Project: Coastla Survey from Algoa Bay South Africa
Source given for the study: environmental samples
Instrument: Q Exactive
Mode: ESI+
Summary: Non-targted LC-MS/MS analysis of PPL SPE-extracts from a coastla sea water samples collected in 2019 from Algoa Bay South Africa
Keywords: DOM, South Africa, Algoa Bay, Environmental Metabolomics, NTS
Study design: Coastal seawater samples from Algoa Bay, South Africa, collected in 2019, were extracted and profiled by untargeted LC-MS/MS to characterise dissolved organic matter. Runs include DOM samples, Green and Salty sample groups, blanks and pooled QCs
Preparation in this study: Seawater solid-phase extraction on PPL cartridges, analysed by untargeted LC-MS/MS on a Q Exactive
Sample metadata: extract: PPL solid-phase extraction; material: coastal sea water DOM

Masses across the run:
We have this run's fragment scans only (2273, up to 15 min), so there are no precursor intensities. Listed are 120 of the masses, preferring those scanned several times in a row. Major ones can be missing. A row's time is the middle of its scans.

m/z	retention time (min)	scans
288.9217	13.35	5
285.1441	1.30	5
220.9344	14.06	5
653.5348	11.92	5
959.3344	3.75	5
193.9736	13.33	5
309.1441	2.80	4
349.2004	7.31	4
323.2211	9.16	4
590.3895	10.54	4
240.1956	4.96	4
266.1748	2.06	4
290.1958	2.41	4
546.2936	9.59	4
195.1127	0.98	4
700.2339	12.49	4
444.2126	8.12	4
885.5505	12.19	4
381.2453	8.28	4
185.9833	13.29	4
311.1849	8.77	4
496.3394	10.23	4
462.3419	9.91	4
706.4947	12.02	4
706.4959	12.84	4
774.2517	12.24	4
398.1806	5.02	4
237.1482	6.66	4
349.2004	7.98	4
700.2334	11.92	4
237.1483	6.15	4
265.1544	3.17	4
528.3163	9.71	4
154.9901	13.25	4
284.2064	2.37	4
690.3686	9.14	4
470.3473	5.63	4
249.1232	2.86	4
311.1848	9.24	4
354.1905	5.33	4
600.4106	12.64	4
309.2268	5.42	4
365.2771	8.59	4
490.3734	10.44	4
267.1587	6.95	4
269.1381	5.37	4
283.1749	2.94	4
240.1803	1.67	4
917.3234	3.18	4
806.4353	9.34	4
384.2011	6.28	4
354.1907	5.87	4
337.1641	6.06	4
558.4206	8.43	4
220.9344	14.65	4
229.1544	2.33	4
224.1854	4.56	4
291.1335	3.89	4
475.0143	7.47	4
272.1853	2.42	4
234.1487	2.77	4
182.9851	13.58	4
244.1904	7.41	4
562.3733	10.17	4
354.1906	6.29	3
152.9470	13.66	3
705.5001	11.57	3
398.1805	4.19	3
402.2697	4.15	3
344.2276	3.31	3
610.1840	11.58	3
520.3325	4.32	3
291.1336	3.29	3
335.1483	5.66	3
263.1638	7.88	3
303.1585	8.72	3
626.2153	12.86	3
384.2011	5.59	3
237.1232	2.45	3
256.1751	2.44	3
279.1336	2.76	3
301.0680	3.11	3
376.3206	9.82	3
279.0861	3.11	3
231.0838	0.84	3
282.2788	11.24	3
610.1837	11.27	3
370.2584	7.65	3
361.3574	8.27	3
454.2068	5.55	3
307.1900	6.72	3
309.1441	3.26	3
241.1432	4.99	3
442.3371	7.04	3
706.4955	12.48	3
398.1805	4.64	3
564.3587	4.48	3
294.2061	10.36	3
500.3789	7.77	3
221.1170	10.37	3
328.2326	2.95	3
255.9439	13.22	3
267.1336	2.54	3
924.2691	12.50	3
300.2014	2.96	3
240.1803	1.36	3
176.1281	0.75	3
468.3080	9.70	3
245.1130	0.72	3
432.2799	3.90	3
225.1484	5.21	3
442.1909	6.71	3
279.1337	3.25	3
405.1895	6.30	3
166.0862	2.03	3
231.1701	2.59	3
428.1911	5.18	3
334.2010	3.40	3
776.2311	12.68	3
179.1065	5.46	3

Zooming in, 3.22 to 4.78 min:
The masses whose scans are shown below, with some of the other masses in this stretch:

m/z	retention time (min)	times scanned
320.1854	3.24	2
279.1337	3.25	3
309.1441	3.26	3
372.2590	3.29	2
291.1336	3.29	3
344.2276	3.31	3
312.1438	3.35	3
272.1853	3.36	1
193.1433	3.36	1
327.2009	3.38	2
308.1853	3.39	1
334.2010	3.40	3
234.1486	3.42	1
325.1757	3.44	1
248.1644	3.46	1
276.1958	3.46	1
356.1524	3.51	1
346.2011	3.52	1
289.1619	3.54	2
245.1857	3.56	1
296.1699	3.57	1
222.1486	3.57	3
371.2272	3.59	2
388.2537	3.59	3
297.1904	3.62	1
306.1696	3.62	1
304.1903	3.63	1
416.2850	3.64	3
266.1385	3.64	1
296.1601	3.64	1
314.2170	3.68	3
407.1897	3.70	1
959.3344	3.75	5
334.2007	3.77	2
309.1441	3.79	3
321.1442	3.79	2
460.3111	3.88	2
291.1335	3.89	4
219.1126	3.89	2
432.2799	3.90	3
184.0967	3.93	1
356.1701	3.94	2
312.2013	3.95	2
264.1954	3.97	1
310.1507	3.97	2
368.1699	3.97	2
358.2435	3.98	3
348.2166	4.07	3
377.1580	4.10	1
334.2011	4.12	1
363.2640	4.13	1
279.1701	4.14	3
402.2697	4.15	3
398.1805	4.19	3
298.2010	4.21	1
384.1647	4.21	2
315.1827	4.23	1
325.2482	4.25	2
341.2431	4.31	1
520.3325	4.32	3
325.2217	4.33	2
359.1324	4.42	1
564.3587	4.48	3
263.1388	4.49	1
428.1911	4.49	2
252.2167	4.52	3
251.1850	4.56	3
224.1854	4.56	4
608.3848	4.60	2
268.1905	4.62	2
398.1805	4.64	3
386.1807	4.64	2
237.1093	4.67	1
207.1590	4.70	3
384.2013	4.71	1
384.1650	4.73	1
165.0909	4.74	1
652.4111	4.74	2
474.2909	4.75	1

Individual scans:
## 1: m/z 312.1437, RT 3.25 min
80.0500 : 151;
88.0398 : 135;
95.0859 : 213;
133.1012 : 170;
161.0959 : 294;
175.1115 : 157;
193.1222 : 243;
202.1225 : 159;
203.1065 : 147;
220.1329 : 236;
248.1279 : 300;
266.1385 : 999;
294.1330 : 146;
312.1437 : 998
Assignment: [M+H]+ of 3-Pyrrolidineacetic acid, 2-carboxy-4-[(1Z,3E,5R)-5-carboxy-1-methyl-1,3-hexadien-1-yl]-, (2S,3S,4S)- (C15H21NO6); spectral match. CC(=CC=CC(C)C(=O)O)C1CNC(C(=O)O)C1CC(=O)O. (Organic acids and derivatives / Carboxylic acids and derivatives).
Fragment ions: 80.0500 = C5H6N+ | 88.0398 = C3H6NO2+ | 95.0859 = C7H11+ | 133.1012 = C10H13+ | 161.0959 = C11H13O+ | 175.1115 = C12H15O+ | 193.1222 = C12H17O2+ | 202.1225 = C13H16NO+ | 203.1065 = C13H15O2+ | 220.1329 = C13H18NO2+ (loss of C2H4O4) | 248.1279 = C14H18NO3+ (loss of CH2O2 + H2O) | 266.1385 = C14H20NO4+ (loss of CH2O2) | 312.1437 = precursor

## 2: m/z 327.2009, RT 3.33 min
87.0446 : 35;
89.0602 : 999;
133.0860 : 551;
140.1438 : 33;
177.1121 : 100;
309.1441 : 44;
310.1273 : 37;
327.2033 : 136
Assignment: [M+H]+ of C14H30O8; a weak lead is heptaethylene glycol, OCCOCCOCCOCCOCCOCCOCCO or something close to it. Estimated probability 0.69.
Candidates for C14H30O8 [M+H]+, with the chance of each: heptaethylene glycol, OCCOCCOCCOCCOCCOCCOCCO 0.14 | none of these 0.86
Fragment ions: 89.0602 = C4H9O2+ | 133.0860 = C6H13O3+ | 177.1121 = C8H17O4+ | 327.2033 = precursor

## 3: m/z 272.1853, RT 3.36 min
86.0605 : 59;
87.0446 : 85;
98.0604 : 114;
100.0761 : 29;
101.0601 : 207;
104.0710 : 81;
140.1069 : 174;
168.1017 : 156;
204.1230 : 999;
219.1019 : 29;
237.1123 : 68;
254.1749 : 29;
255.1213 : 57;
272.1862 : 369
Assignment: Best ion formula, uncertain: C14H26NO4+. Estimated probability 0.80.
Fragment ions: 86.0605 = C4H8NO+ | 87.0446 = C4H7O2+ | 98.0604 = C5H8NO+ | 101.0601 = C5H9O2+ | 104.0710 = C4H10NO2+ | 140.1069 = C8H14NO+ | 168.1017 = C9H14NO2+ | 204.1230 = C9H18NO4+ (loss of C5H8) | 272.1862 = precursor

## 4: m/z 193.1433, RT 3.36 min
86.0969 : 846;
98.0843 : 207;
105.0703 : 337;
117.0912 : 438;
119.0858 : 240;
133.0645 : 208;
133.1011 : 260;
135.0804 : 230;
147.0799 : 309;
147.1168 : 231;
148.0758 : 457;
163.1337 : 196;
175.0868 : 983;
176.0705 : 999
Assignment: Losses from the precursor: CH2O to 163.1337. By mass alone: 117.0912 C6H13O2+, 86.0969 C5H12N+. Possible markers: 86.0969 (leucine or isoleucine immonium). Formula: undetermined. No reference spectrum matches.

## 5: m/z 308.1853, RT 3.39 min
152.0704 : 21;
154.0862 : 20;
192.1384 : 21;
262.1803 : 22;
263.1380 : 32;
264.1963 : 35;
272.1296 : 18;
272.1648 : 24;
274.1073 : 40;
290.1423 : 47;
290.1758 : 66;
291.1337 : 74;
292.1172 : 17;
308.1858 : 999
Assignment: C17H26NO4+; most likely C17H25NO4 as [M+H]+. No structure assigned. This scan alone may not settle the call. Estimated probability 0.73.
Fragment ions: 152.0704 = C8H10NO2+ | 154.0862 = C8H12NO2+ | 192.1384 = C12H18NO+ | 262.1803 = C16H24NO2+ (loss of CH2O2) | 264.1963 = C16H26NO2+ (loss of CO2) | 272.1648 = C17H22NO2+ (loss of 2 H2O) | 290.1758 = C17H24NO3+ (loss of H2O) | 308.1858 = precursor

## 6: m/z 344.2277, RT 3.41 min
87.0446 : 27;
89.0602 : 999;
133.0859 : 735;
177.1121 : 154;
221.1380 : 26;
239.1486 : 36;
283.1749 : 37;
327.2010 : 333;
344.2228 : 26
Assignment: Comes out with scan 2, and the two masses fit one molecule, C14H30O8, as [M+H]+ there and [M+NH4]+ here. C14H30O8, seen as [M+NH4]+; assigned to heptaethylene glycol, OCCOCCOCCOCCOCCOCCOCCO. Estimated probability 0.96. Likely class: Organooxygen compounds.
Candidates for C14H30O8 [M+NH4]+, with the chance of each: heptaethylene glycol, OCCOCCOCCOCCOCCOCCOCCO 0.96 | none of these 0.04
Fragment ions: 89.0602 = C4H9O2+ (piece *CCOCCO) | 133.0859 = C6H13O3+ (piece *CCOCCOCCO) | 177.1121 = C8H17O4+ (piece *CCOCCOCCOCCO)

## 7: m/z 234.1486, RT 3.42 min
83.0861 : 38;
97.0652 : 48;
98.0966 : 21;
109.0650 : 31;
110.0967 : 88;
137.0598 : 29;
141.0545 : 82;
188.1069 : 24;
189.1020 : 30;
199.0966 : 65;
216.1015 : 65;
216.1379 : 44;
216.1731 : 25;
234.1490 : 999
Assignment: Ion formula C14H20NO2+; adduct and structure open. Estimated probability 0.97.
Fragment ions: 83.0861 = C6H11+ | 97.0652 = C6H9O+ | 98.0966 = C6H12N+ | 109.0650 = C7H9O+ | 110.0967 = C7H12N+ | 137.0598 = C8H9O2+ (loss of C6H11N) | 188.1069 = C12H14NO+ (loss of C2H6O) | 216.1379 = C14H18NO+ (loss of H2O) | 234.1490 = precursor

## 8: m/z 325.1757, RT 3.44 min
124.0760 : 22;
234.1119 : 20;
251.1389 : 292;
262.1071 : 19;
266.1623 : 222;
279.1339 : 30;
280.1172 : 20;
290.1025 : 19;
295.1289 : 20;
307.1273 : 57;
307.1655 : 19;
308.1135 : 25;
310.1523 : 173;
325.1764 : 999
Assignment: Best ion formula, uncertain: C16H25N2O5+. Estimated probability 0.69.
Fragment ions: 124.0760 = C7H10NO+ | 251.1389 = C13H19N2O3+ (loss of C3H6O2) | 262.1071 = C14H16NO4+ | 266.1623 = C14H22N2O3+• | 279.1339 = C14H19N2O4+ (loss of C2H6O) | 295.1289 = C14H19N2O5+ (loss of C2H6) | 307.1655 = C16H23N2O4+ (loss of H2O) | 310.1523 = C15H22N2O5+• | 325.1764 = precursor

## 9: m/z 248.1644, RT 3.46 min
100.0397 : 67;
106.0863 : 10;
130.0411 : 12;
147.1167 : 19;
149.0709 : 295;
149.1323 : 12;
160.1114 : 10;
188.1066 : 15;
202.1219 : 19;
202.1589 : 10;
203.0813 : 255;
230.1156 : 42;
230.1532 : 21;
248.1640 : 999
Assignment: Best ion formula, uncertain: C15H22NO2+.

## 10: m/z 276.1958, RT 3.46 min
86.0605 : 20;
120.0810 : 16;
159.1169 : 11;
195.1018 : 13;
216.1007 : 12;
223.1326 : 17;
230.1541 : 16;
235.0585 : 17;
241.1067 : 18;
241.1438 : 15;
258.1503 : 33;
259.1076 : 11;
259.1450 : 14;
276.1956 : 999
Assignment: Best ion formula, uncertain: C17H26NO2+.

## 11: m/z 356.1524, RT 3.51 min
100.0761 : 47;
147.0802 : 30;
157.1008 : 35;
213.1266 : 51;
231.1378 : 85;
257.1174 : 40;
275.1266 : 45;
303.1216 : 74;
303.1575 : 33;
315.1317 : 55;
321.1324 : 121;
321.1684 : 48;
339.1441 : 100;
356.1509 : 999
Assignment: By mass alone: 100.0761 C5H10NO+. Formula: undetermined. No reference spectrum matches.

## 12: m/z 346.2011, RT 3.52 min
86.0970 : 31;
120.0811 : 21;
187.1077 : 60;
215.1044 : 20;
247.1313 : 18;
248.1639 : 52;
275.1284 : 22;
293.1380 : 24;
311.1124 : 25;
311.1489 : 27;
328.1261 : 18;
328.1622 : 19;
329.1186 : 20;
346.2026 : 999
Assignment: By mass alone: 120.0811 C8H10N+, 86.0970 C5H12N+. Possible markers: 120.0811 (phenylalanine immonium), 86.0970 (leucine or isoleucine immonium). Formula: undetermined. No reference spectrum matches.

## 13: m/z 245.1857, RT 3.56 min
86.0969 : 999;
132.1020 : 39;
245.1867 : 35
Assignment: [M+H]+ of C12H24N2O3; a weak lead is Leucylleucine, CC(C)CC(N)C(=O)NC(CC(C)C)C(=O)O or something close to it. Estimated probability 0.53. Likely class: Carboxylic acids and derivatives.
Fragment ions: 86.0969 = C5H12N+ | 245.1867 = precursor

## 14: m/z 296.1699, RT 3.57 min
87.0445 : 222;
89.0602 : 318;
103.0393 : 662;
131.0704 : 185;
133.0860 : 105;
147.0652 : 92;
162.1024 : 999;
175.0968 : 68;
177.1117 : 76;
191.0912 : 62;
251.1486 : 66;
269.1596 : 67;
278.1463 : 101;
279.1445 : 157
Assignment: Ion formula C12H26NO7+; adduct and structure open. Estimated probability 0.91.
Fragment ions: 87.0445 = C4H7O2+ | 89.0602 = C4H9O2+ | 103.0393 = C4H7O3+ | 131.0704 = C6H11O3+ | 133.0860 = C6H13O3+ | 147.0652 = C6H11O4+ | 175.0968 = C8H15O4+ | 177.1117 = C8H17O4+ | 191.0912 = C8H15O5+ | 251.1486 = C11H23O6+ (loss of CH3NO) | 269.1596 = C11H25O7+ (loss of HCN) | 279.1445 = C12H23O7+ (loss of NH3)

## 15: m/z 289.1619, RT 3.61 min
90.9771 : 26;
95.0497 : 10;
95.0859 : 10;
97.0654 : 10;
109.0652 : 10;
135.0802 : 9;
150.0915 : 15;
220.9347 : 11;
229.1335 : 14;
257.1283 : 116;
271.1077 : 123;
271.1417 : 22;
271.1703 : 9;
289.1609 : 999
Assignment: By mass alone: 150.0915 C9H12NO+, 109.0652 C7H9O+, 97.0654 C6H9O+, 95.0859 C7H11+, 95.0497 C6H7O+. Formula: undetermined. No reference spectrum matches.

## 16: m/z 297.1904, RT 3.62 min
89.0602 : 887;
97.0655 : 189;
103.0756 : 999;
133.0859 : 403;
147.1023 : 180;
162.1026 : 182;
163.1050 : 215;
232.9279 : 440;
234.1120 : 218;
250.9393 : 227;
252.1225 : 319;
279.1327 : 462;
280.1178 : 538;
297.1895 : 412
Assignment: By mass alone: 162.1026 C9H12N3+, 147.1023 C7H15O3+, 133.0859 C6H13O3+, 103.0756 C5H11O2+, 97.0655 C6H9O+, 89.0602 C4H9O2+. Possible markers: 133.0859 (polyethylene glycol unit), 89.0602 (polyethylene glycol unit). Formula: undetermined. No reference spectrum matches.

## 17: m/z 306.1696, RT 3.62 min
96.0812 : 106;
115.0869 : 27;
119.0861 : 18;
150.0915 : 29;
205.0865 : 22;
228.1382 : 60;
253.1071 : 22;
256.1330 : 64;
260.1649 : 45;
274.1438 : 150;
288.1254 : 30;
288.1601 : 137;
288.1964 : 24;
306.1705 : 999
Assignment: C17H24NO4+; most likely C17H23NO4 as [M+H]+. No structure assigned. Estimated probability 0.86.
Fragment ions: 96.0812 = C6H10N+ | 119.0861 = C9H11+ | 150.0915 = C9H12NO+ | 205.0865 = C12H13O3+ | 228.1382 = C15H18NO+ (loss of C2H6O3) | 256.1330 = C16H18NO2+ | 260.1649 = C16H22NO2+ (loss of CH2O2) | 274.1438 = C16H20NO3+ (loss of CH4O) | 288.1601 = C17H22NO3+ (loss of H2O) | 306.1705 = precursor

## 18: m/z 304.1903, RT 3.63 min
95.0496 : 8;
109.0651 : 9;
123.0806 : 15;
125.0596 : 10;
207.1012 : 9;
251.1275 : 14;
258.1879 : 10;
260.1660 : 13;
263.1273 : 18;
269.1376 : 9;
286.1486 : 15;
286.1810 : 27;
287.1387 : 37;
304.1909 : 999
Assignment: Best ion formula, uncertain: C18H26NO3+. Estimated probability 0.83.
Fragment ions: 95.0496 = C6H7O+ | 109.0651 = C7H9O+ | 123.0806 = C8H11O+ | 125.0596 = C7H9O2+ | 207.1012 = C12H15O3+ (loss of C6H11N) | 260.1660 = C16H22NO2+ (loss of C2H4O) | 286.1810 = C18H24NO2+ (loss of H2O) | 304.1909 = precursor

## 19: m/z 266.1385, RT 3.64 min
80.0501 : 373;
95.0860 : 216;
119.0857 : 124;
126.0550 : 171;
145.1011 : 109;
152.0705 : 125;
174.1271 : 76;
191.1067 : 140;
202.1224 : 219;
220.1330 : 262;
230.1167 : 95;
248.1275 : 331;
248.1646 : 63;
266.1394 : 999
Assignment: Ion formula C14H20NO4+; adduct and structure open. Estimated probability 0.99.
Fragment ions: 80.0501 = C5H6N+ | 95.0860 = C7H11+ | 119.0857 = C9H11+ | 126.0550 = C6H8NO2+ | 145.1011 = C11H13+ | 152.0705 = C8H10NO2+ | 174.1271 = C12H16N+ (loss of C2H4O4) | 191.1067 = C12H15O2+ (loss of C2H5NO2) | 202.1224 = C13H16NO+ (loss of CH2O2 + H2O) | 220.1330 = C13H18NO2+ (loss of CH2O2) | 266.1394 = precursor

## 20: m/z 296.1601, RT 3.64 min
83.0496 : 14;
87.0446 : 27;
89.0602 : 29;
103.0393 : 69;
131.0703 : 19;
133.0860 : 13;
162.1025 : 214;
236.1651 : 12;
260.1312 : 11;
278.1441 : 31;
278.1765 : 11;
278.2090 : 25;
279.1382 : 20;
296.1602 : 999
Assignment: Best ion formula, uncertain: C14H22N3O4+. Estimated probability 0.53.
Fragment ions: 83.0496 = C5H7O+ | 87.0446 = C4H7O2+ | 103.0393 = C4H7O3+ | 131.0703 = C6H11O3+ | 162.1025 = C9H12N3+ | 296.1602 = precursor

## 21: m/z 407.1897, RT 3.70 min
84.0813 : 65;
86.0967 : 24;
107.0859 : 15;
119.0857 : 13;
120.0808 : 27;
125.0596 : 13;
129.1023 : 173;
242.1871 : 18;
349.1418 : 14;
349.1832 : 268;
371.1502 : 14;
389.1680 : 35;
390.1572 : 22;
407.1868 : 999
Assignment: By mass alone: 129.1023 C6H13N2O+, 120.0808 C8H10N+, 107.0859 C8H11+, 86.0967 C5H12N+, 84.0813 C5H10N+. Possible markers: 84.0813 (lysine or pipecolate immonium). Formula: undetermined. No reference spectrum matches.

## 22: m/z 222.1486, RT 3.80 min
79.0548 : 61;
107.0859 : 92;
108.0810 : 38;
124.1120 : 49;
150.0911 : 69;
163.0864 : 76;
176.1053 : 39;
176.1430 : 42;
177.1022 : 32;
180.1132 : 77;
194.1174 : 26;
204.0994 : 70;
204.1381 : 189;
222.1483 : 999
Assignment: Best ion formula, uncertain: C13H20NO2+. Estimated probability 0.79.
Fragment ions: 79.0548 = C6H7+ | 107.0859 = C8H11+ | 108.0810 = C7H10N+ | 124.1120 = C8H14N+ (loss of C5H6O2) | 150.0911 = C9H12NO+ (loss of C4H8O) | 176.1430 = C12H18N+ (loss of CH2O2) | 194.1174 = C11H16NO2+ (loss of C2H4) | 204.1381 = C13H18NO+ (loss of H2O) | 222.1483 = precursor

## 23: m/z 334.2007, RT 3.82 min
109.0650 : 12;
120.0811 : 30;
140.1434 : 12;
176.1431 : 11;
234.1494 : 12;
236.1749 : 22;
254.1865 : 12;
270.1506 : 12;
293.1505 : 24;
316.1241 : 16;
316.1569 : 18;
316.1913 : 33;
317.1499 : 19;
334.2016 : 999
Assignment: Ion formula C19H28NO4+; adduct and structure open. Estimated probability 0.97.
Fragment ions: 109.0650 = C7H9O+ | 120.0811 = C8H10N+ | 140.1434 = C9H18N+ | 176.1431 = C12H18N+ | 234.1494 = C14H20NO2+ | 316.1913 = C19H26NO3+ (loss of H2O) | 334.2016 = precursor

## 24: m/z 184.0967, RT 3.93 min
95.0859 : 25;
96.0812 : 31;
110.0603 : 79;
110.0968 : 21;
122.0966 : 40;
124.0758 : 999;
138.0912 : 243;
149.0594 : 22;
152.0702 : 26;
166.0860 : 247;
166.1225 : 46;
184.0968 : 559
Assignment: Ion formula C9H14NO3+; adduct and structure open. Estimated probability 1.00.
Fragment ions: 110.0603 = C6H8NO+ (loss of C3H6O2) | 122.0966 = C8H12N+ (loss of CH2O3) | 124.0758 = C7H10NO+ (loss of C2H4O2) | 138.0912 = C8H12NO+ (loss of CH2O2) | 166.0860 = C9H12NO2+ (loss of H2O) | 184.0968 = precursor

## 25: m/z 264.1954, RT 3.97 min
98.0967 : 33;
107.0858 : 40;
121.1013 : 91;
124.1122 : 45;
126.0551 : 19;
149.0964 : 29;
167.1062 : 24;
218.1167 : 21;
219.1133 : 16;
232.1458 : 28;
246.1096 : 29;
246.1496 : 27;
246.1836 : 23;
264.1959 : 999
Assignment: Ion formula C16H26NO2+; adduct and structure open. Estimated probability 1.00.
Fragment ions: 98.0967 = C6H12N+ | 107.0858 = C8H11+ | 121.1013 = C9H13+ | 124.1122 = C8H14N+ | 126.0551 = C6H8NO2+ | 149.0964 = C10H13O+ | 167.1062 = C10H15O2+ (loss of C6H11N) | 232.1458 = C15H20O2+• | 264.1959 = precursor

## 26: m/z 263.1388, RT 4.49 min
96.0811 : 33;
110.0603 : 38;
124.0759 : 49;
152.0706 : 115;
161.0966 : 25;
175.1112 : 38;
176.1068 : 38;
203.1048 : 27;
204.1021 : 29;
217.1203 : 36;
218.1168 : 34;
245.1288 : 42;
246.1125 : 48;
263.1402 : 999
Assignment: Ion formula C14H19N2O3+; adduct and structure open. This scan alone may not settle the call. Estimated probability 0.94.
Fragment ions: 96.0811 = C6H10N+ | 110.0603 = C6H8NO+ | 124.0759 = C7H10NO+ | 152.0706 = C8H10NO2+ | 161.0966 = C11H13O+ | 175.1112 = C12H15O+ (loss of C2H4N2O2) | 176.1068 = C11H14NO+ (loss of C3H5NO2) | 204.1021 = C12H14NO2+ (loss of C2H5NO) | 245.1288 = C14H17N2O2+ (loss of H2O) | 246.1125 = C14H16NO3+ (loss of NH3) | 263.1402 = precursor

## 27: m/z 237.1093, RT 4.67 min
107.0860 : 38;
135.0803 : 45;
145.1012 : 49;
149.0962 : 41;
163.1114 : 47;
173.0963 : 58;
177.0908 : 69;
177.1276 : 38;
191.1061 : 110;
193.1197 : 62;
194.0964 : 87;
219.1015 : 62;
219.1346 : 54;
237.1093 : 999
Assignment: C11H18NaO4+; most likely C11H18O4 as [M+Na]+. No structure assigned. This ion alone may not settle the call. Estimated probability 0.76.
Fragment ions: 107.0860 = C8H11+ | 135.0803 = C9H11O+ | 145.1012 = C11H13+ | 149.0962 = C10H13O+ | 163.1114 = C11H15O+ | 177.0908 = C11H13O2+ | 193.1197 = C10H18NaO2+ (loss of CO2) | 237.1093 = precursor

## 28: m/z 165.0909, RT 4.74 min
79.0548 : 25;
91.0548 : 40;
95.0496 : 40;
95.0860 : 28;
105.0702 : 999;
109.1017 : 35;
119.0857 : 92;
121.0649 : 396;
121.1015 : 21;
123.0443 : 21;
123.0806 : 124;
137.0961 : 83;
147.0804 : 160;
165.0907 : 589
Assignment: Ion formula C10H13O2+; adduct and structure open. Estimated probability 1.00.
Fragment ions: 105.0702 = C8H9+ (loss of C2H4O2) | 119.0857 = C9H11+ (loss of CH2O2) | 121.0649 = C8H9O+ (loss of C2H4O) | 123.0806 = C8H11O+ (loss of C2H2O) | 137.0961 = C9H13O+ (loss of CO) | 147.0804 = C10H11O+ (loss of H2O) | 165.0907 = precursor

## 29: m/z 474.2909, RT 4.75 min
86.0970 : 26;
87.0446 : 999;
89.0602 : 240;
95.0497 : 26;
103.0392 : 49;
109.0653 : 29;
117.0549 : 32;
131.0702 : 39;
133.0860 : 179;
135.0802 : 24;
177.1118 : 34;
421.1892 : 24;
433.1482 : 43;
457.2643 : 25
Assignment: C20H44NO11+; most likely C20H40O11 as [M+NH4]+. No structure assigned. Estimated probability 0.95. Likely class: Organooxygen compounds.
Candidates for C20H40O11 [M+NH4]+, with the chance of each: CC(=O)OCCOCCOCCOCCOCCOCCOCCOCCOCCO (in silico) 0.23 | none of these 0.77
Fragment ions: 87.0446 = C4H7O2+ | 89.0602 = C4H9O2+ | 103.0392 = C4H7O3+ | 133.0860 = C6H13O3+

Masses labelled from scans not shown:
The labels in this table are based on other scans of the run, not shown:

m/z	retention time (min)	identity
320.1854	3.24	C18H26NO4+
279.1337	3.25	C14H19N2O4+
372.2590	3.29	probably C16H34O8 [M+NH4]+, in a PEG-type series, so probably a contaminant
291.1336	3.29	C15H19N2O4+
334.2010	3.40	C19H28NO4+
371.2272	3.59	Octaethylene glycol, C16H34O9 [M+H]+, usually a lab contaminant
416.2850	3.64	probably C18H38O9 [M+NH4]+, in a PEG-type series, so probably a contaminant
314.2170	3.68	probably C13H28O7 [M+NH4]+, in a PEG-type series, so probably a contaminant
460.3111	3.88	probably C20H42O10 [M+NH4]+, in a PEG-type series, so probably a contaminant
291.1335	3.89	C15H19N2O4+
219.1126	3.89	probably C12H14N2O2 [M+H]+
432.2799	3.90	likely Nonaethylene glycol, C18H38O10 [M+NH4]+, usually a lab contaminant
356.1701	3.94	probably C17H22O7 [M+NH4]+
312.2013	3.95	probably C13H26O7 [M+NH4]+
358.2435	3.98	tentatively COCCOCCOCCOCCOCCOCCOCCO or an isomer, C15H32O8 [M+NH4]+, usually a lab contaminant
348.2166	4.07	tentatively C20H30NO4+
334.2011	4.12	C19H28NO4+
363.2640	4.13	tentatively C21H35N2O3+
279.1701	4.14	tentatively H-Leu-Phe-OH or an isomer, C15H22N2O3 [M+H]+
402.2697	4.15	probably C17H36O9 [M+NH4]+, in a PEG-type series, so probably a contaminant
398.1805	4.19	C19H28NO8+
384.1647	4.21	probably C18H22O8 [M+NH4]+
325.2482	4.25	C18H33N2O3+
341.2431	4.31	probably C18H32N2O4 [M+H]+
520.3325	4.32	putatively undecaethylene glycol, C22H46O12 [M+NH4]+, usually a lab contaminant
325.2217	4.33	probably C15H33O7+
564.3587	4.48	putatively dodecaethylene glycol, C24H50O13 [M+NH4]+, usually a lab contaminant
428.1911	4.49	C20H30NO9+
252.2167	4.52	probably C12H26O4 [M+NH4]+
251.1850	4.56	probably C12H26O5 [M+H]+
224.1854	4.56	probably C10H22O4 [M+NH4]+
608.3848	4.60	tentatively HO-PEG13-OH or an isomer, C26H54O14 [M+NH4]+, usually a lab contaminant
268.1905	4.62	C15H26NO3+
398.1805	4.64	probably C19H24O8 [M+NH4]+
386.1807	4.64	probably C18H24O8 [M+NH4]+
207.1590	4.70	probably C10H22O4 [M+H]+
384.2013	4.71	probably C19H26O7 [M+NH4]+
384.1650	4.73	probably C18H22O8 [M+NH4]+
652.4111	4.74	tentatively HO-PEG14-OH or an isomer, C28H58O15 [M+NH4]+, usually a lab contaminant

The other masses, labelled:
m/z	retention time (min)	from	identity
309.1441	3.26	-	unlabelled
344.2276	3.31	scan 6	heptaethylene glycol, C14H30O8 [M+NH4]+, usually a lab contaminant
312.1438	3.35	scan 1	putatively 3-Pyrrolidineacetic acid, 2-carboxy-4-[(1Z,3E,5R)-5-carboxy-1-methyl-1,3-hexadien-1-yl]-, (2S,3S,4S)-, C15H21NO6 [M+H]+
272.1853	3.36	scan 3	tentatively C14H26NO4+
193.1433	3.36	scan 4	unlabelled
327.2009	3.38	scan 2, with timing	probably [M+H]+ of the molecule that gives 344.2276 (heptaethylene glycol), usually a lab contaminant
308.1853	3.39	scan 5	probably C17H25NO4 [M+H]+
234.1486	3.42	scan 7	C14H20NO2+
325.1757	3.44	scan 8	tentatively C16H25N2O5+
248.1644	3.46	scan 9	tentatively C15H22NO2+
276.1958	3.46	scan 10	tentatively C17H26NO2+
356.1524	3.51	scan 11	unlabelled
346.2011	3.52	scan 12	unlabelled
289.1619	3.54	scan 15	unlabelled
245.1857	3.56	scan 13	tentatively Leucylleucine or an isomer, C12H24N2O3 [M+H]+
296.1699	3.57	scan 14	C12H26NO7+
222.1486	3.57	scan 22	tentatively C13H20NO2+
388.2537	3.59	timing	probably [M+NH4]+ of the molecule that gives 371.2272 (Octaethylene glycol), usually a lab contaminant
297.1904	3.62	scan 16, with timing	probably [M+H]+ of the molecule that gives 314.2170 (C13H28O7), in a PEG-type series, so probably a contaminant
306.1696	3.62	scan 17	probably C17H23NO4 [M+H]+
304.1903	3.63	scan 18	tentatively C18H26NO3+
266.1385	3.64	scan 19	C14H20NO4+
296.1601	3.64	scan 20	tentatively C14H22N3O4+
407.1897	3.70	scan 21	unlabelled
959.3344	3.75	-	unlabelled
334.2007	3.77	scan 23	C19H28NO4+
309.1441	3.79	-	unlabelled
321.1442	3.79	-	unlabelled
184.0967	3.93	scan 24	C9H14NO3+
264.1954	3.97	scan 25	C16H26NO2+
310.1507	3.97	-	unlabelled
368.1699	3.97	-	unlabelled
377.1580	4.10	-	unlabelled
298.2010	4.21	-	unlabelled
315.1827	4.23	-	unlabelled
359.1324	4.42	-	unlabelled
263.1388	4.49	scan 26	probably C14H19N2O3+
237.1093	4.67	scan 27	probably C11H18O4 [M+Na]+
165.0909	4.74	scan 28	C10H13O2+
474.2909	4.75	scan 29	probably C20H40O11 [M+NH4]+

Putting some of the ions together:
- At 3.31 min, 2 masses probably come from one molecule, heptaethylene glycol (C14H30O8), usually a lab contaminant: 344.2276 [M+NH4]+ and 327.2009 [M+H]+.
- At 3.59 min, 2 masses probably come from one molecule, Octaethylene glycol (C16H34O9), usually a lab contaminant: 371.2272 [M+H]+ and 388.2537 [M+NH4]+.
- At 3.68 min, 2 masses probably come from one molecule, C13H28O7, in a PEG-type series, so probably a contaminant: 314.2170 [M+NH4]+ and 297.1904 [M+H]+.